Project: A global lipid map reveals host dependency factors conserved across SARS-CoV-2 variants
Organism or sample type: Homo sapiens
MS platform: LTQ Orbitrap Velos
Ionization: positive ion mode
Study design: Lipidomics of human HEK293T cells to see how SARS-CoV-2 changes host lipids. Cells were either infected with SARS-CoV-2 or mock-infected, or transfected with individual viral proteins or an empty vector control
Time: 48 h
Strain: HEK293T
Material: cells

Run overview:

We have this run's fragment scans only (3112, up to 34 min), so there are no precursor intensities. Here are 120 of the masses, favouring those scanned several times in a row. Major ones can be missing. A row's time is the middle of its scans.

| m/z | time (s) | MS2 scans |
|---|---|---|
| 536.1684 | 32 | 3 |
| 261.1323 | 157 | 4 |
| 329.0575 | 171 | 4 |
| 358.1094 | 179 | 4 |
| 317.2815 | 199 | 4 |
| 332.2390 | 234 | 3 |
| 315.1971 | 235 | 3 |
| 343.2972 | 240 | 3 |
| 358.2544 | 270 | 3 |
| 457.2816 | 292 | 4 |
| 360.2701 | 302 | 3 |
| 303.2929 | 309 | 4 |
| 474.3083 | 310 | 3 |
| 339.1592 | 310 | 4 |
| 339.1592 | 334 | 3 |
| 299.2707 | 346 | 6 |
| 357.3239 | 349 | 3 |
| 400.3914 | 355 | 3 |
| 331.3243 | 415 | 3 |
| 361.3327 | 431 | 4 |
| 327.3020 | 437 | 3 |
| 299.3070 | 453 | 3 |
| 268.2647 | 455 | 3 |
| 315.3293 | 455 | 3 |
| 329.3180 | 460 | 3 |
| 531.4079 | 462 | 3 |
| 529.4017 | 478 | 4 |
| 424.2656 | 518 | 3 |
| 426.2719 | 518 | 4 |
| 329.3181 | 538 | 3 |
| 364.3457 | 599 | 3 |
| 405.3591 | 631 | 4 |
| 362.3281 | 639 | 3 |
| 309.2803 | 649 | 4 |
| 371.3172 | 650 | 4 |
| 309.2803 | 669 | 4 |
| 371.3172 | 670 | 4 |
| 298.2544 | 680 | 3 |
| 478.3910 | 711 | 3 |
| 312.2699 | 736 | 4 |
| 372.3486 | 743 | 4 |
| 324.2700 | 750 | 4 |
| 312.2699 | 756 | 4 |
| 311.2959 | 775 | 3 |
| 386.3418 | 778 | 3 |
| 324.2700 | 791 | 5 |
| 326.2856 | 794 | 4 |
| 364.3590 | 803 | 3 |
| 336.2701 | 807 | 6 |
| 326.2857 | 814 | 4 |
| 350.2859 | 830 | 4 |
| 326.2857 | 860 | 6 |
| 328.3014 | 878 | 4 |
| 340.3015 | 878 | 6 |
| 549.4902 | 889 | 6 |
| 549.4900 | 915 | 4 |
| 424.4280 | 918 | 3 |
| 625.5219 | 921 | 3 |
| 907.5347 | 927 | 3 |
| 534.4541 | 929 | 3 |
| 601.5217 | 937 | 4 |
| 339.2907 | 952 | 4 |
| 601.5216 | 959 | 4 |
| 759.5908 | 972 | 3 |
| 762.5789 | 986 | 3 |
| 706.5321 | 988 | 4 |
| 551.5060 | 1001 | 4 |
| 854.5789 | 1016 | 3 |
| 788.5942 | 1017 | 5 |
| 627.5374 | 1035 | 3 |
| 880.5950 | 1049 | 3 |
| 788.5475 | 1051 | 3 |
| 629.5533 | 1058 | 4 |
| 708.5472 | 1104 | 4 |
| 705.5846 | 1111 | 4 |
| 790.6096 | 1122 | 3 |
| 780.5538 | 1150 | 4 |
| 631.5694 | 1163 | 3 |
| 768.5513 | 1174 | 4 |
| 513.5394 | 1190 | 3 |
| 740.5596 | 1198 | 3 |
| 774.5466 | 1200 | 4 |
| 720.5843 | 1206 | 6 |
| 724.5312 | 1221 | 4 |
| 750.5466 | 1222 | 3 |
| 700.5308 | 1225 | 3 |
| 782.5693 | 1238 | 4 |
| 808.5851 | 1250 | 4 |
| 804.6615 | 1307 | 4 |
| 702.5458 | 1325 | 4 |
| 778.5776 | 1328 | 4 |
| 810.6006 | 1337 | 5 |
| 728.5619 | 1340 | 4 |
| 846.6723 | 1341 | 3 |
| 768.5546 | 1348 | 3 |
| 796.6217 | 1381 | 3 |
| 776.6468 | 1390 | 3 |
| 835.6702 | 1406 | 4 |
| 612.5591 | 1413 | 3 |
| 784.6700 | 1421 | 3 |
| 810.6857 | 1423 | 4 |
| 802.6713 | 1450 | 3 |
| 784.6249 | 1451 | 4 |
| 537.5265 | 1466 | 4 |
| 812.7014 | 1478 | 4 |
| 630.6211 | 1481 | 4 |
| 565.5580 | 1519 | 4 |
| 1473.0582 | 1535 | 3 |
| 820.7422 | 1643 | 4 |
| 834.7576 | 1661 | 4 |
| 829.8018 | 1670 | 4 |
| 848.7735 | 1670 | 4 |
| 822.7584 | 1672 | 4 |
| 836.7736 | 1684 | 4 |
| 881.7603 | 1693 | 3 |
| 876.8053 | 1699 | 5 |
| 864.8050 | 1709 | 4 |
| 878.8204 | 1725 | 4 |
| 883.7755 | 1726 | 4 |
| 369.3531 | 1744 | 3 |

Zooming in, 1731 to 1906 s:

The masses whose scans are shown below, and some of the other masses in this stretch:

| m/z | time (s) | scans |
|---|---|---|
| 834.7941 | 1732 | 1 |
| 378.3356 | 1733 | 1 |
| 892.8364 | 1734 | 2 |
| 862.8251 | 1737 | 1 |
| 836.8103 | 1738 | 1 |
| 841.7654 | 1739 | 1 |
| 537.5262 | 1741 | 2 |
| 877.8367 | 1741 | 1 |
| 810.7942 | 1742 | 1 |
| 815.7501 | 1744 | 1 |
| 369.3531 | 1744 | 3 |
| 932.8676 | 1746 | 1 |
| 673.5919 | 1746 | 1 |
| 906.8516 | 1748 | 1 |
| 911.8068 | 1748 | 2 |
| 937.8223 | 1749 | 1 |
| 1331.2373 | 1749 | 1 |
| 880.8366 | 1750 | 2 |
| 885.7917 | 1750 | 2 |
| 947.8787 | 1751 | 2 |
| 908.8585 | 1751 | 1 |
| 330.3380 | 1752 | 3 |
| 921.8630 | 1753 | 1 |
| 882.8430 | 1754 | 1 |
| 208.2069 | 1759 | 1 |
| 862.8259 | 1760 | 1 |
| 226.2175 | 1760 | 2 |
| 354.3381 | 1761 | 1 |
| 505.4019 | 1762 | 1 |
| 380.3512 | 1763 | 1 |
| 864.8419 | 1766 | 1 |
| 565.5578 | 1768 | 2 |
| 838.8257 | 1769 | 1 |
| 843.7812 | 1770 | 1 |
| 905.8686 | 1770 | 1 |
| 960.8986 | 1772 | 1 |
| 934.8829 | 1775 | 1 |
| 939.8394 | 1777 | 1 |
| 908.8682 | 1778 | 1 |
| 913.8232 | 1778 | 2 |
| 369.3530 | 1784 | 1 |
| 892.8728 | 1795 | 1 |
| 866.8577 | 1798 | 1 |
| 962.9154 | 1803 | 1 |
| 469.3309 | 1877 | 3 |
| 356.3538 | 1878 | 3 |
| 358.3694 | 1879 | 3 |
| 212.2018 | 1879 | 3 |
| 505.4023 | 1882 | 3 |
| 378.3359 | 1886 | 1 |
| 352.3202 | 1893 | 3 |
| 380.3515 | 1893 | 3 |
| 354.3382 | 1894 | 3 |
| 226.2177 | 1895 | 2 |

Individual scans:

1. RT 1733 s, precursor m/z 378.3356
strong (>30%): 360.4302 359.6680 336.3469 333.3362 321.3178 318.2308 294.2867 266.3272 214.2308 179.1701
The ion is C22H45NNaO2+. This ion alone may not settle the call. Much of the strong signal is not assigned to this ion.

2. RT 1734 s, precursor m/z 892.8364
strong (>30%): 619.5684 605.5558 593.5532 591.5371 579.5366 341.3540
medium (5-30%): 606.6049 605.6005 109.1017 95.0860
triacylglycerol; TG 53:1; C56H106O6; [M+NH4]+.
Fragment ions:
  95.0860 C7H11+
  109.1017 C8H13+
  579.5366 C37H71O4+
  591.5371 C38H71O4+
  593.5532 C38H73O4+
  605.5558 C39H73O4+
  619.5684 C40H75O4+

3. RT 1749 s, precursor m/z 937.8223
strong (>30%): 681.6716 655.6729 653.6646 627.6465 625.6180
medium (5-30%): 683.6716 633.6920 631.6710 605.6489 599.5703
The ion is C59H110NaO6+. This scan alone may not settle the call.
Fragment ions:
  625.6180 C40H81O4+
  633.6920 C44H89O+
  653.6646 C46H85O+

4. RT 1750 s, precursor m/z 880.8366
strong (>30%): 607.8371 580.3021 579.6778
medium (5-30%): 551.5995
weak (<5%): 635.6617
Tentative composition C55H110NO6+. Much of the strong signal is not assigned to this ion.

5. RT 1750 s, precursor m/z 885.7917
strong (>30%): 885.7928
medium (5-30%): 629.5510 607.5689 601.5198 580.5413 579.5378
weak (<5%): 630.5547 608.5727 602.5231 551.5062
Ion C55H106NaO6+, likely [M+Na]+ of C55H106O6; structure open. Likely class: Glycerolipids.
Fragment ions:
  551.5062 C35H67O4+
  579.5378 C37H71O4+
  601.5198 C37H70NaO4+
  629.5510 C39H74NaO4+
  885.7928 C55H106NaO6+ (precursor)

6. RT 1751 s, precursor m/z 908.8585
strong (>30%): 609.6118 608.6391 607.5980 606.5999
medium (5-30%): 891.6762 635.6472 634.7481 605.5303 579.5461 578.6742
The ion is C57H112NO6+. The selected precursor is its M+2 isotope peak.

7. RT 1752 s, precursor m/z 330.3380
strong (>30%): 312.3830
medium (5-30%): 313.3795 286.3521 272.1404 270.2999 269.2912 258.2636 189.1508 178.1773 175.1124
Tentative composition C20H44NO2+. Much of the strong signal is not assigned to this ion.

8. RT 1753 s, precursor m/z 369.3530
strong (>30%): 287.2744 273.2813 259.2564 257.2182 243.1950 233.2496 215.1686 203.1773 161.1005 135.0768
The ion is C27H45+. This scan alone may not settle the call. Much of the strong signal is not assigned to this ion.

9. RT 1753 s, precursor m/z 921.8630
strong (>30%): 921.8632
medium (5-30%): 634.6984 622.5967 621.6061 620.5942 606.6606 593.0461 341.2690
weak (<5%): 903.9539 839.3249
Tentative composition C57H113N2O6+. This ion alone may not settle the call.

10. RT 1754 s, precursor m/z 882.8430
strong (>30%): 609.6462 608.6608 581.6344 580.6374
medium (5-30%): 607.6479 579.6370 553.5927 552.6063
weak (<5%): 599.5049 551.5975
Tentative composition C55H110NO6+. The selected precursor is its M+2 isotope peak.

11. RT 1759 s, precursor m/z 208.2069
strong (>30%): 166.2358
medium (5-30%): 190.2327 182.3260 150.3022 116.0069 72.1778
Tentative composition C14H26N+. This scan alone may not settle the call. Much of the strong signal is not assigned to this ion.

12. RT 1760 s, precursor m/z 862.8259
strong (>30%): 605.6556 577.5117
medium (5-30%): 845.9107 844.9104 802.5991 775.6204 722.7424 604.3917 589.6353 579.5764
Tentative composition C55H108NO5+.

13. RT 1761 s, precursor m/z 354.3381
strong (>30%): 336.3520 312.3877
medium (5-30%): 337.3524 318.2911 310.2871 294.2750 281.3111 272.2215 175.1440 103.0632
Tentative composition C22H44NO2+. Much of the strong signal is not assigned to this ion.

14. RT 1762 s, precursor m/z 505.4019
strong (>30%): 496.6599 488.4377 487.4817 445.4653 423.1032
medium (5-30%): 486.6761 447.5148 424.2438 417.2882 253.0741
Tentative composition C30H53N2O4+. This scan alone may not settle the call. Much of the strong signal is not assigned to this ion.

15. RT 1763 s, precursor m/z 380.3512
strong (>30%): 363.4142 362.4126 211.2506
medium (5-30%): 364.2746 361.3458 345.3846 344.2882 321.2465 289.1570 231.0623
Tentative composition C22H47NNaO2+. This ion alone may not settle the call. Much of the strong signal is not assigned to this ion.

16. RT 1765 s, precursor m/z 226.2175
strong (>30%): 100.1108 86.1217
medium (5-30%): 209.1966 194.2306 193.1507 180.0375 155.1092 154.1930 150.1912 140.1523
Tentative composition C14H28NO+. This scan alone may not settle the call. Much of the strong signal is not assigned to this ion.

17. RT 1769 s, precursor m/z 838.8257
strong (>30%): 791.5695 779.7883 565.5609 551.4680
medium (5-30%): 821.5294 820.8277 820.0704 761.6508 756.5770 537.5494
Tentative composition C53H108NO5+.

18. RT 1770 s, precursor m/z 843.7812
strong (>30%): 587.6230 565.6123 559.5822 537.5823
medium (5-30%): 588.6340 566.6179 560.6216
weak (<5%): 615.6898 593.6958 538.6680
Tentative composition C53H104NaO5+. This ion alone may not settle the call.

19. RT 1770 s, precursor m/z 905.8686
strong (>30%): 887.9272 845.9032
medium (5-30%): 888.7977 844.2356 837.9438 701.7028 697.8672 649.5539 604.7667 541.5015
Tentative composition C57H113N2O5+. This ion alone may not settle the call.

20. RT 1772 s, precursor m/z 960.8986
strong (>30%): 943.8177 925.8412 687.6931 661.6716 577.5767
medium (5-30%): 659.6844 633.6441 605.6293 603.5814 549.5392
The ion is C61H118NO6+. This scan alone may not settle the call.

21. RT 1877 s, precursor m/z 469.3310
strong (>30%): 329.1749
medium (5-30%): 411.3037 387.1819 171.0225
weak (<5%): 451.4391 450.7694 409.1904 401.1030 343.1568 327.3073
Ion C28H46NaO4+, likely [M+Na]+ of C28H46O4; structure open. This scan alone may not settle the call.
Fragment ions:
  329.1749 C18H26NaO4+

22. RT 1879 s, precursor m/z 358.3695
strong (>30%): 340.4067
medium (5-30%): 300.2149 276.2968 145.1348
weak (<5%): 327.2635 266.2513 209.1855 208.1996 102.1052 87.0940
The ion is C22H48NO2+.

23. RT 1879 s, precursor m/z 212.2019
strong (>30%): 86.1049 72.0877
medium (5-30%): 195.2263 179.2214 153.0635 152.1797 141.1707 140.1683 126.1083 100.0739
Tentative composition C13H26NO+. This scan alone may not settle the call. Much of the strong signal is not assigned to this ion.

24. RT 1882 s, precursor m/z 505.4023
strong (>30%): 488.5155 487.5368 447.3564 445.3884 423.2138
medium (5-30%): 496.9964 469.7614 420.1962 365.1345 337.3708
Tentative composition C30H53N2O4+. This scan alone may not settle the call. Much of the strong signal is not assigned to this ion.

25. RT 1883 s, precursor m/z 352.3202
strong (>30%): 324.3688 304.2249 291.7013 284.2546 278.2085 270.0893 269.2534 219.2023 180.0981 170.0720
Tentative composition C20H43NNaO2+. This ion alone may not settle the call. Much of the strong signal is not assigned to this ion.

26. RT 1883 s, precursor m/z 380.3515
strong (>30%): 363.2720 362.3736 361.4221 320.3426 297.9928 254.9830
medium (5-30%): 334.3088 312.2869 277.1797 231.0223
Tentative composition C22H47NNaO2+. This ion alone may not settle the call. Much of the strong signal is not assigned to this ion.

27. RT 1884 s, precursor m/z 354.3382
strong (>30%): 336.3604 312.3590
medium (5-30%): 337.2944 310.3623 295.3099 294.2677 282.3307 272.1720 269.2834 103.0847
Tentative composition C22H44NO2+. Much of the strong signal is not assigned to this ion.

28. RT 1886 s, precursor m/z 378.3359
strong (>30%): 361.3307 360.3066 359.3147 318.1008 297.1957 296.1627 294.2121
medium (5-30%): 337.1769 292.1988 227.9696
Tentative composition C22H45NNaO2+. This ion alone may not settle the call. Much of the strong signal is not assigned to this ion.

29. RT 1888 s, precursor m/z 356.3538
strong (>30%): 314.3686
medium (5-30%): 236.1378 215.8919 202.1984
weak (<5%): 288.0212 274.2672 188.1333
The ion is C22H46NO2+. Much of the strong signal is not assigned to this ion.

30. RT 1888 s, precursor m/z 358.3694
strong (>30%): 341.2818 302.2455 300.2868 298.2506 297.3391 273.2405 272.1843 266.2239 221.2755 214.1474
Tentative composition C22H48NO2+.

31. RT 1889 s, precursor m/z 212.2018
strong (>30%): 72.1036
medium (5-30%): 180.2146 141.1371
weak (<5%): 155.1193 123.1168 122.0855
Tentative composition C13H26NO+. Much of the strong signal is not assigned to this ion.

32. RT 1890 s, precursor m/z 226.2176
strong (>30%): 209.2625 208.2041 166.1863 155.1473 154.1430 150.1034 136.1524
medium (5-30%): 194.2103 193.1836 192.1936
Tentative composition C14H28NO+. This scan alone may not settle the call. Much of the strong signal is not assigned to this ion.

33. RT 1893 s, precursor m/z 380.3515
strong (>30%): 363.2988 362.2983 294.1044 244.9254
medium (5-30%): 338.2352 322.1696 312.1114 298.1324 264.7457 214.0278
Tentative composition C22H47NNaO2+. This ion alone may not settle the call.

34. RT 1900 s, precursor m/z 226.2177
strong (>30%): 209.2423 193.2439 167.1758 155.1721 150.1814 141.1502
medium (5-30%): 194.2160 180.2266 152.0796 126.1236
Tentative composition C14H28NO+. This scan alone may not settle the call. Much of the strong signal is not assigned to this ion.

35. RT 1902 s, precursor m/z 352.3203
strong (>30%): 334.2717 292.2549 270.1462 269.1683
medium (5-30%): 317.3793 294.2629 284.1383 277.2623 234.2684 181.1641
Tentative composition C20H43NNaO2+. This ion alone may not settle the call. Much of the strong signal is not assigned to this ion.

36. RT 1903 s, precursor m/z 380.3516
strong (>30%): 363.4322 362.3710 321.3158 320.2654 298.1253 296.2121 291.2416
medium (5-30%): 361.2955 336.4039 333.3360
Tentative composition C22H47NNaO2+. This ion alone may not settle the call. Much of the strong signal is not assigned to this ion.

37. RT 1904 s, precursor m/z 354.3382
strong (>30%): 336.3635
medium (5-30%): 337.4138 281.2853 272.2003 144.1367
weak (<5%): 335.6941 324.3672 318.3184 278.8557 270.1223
Tentative composition C22H44NO2+. Much of the strong signal is not assigned to this ion.

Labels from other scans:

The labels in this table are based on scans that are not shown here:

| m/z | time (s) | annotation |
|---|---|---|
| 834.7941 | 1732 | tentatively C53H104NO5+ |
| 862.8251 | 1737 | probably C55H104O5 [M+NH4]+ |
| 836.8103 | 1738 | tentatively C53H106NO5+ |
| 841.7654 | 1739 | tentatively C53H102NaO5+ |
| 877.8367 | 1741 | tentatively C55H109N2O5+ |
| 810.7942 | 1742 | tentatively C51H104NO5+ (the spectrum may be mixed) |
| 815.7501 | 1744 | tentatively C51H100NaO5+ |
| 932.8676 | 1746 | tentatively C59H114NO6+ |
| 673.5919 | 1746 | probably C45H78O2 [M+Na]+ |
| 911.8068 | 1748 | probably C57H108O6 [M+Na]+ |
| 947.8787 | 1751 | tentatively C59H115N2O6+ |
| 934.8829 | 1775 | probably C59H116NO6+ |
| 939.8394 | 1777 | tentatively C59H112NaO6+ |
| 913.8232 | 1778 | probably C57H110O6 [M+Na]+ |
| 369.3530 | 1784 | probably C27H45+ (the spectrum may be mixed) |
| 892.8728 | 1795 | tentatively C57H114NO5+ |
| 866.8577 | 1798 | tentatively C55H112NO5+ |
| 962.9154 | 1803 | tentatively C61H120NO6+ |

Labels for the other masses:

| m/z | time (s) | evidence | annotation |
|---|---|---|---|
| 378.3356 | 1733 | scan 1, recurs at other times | probably C22H45NNaO2+ (the spectrum may be mixed) (perhaps background, or a peak's tail) |
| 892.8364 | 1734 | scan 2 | TG 53:1, C56H106O6 [M+NH4]+ |
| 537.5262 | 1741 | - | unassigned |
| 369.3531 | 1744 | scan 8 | probably C27H45+ (the spectrum may be mixed) |
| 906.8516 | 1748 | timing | probably [M+NH4]+ of the molecule that gives 911.8068 (C57H108O6) |
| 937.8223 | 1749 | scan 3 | probably C59H110NaO6+ |
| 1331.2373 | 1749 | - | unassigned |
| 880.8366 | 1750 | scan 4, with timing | probably [M+NH4]+ of the molecule that gives 885.7917 (C55H106O6) |
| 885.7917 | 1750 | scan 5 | probably C55H106O6 [M+Na]+ |
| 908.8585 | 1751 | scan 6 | perhaps an isotope peak of C57H112NO6+ |
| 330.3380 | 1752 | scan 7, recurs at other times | tentatively C20H44NO2+ (the spectrum may be mixed) (perhaps background, or a peak's tail) |
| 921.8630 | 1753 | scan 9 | tentatively C57H113N2O6+ |
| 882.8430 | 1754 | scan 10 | perhaps an isotope peak of C55H110NO6+ |
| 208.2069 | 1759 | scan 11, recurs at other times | tentatively C14H26N+ (the spectrum may be mixed) (perhaps background, or a peak's tail) |
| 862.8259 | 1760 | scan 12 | tentatively C55H108NO5+ |
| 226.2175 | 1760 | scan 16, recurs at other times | tentatively C14H28NO+ (the spectrum may be mixed) (perhaps background, or a peak's tail) |
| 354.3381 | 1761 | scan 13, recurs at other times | tentatively C22H44NO2+ (the spectrum may be mixed) (perhaps background, or a peak's tail) |
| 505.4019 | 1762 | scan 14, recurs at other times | tentatively C30H53N2O4+ (the spectrum may be mixed) (perhaps background, or a peak's tail) |
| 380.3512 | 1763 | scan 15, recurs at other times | tentatively C22H47NNaO2+ (the spectrum may be mixed) (perhaps background, or a peak's tail) |
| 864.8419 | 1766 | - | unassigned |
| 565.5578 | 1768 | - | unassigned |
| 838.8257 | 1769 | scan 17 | tentatively C53H108NO5+ |
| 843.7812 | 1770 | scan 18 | tentatively C53H104NaO5+ |
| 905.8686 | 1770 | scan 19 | tentatively C57H113N2O5+ |
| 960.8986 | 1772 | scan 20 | probably C61H118NO6+ |
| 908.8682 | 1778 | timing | probably [M+NH4]+ of the molecule that gives 913.8232 (C57H110O6) |
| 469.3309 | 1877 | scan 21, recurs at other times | probably C28H46O4 [M+Na]+ (perhaps background, or a peak's tail) |
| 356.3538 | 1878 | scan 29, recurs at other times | probably C22H46NO2+ (the spectrum may be mixed) (perhaps background, or a peak's tail) |
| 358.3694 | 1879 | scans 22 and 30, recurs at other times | probably C22H48NO2+ (perhaps background, or a peak's tail) |
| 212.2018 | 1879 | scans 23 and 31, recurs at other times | tentatively C13H26NO+ (the spectrum may be mixed) (perhaps background, or a peak's tail) |
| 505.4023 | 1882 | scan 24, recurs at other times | tentatively C30H53N2O4+ (the spectrum may be mixed) (perhaps background, or a peak's tail) |
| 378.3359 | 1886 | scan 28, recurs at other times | tentatively C22H45NNaO2+ (the spectrum may be mixed) (perhaps background, or a peak's tail) |
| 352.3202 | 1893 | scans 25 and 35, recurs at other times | tentatively C20H43NNaO2+ (the spectrum may be mixed) (perhaps background, or a peak's tail) |
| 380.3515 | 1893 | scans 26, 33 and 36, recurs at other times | tentatively C22H47NNaO2+ (the spectrum may be mixed) (perhaps background, or a peak's tail) |
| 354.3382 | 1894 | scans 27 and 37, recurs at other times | tentatively C22H44NO2+ (the spectrum may be mixed) (perhaps background, or a peak's tail) |
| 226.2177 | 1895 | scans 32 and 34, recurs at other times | tentatively C14H28NO+ (the spectrum may be mixed) (perhaps background, or a peak's tail) |

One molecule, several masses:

- At 1748 s, 2 masses probably come from one molecule, C57H108O6: 911.8068 [M+Na]+ and 906.8516 [M+NH4]+.
- At 1750 s, 2 masses probably come from one molecule, C55H106O6: 885.7917 [M+Na]+ and 880.8366 [M+NH4]+.
- At 1778 s, 2 masses probably come from one molecule, C57H110O6: 913.8232 [M+Na]+ and 908.8682 [M+NH4]+.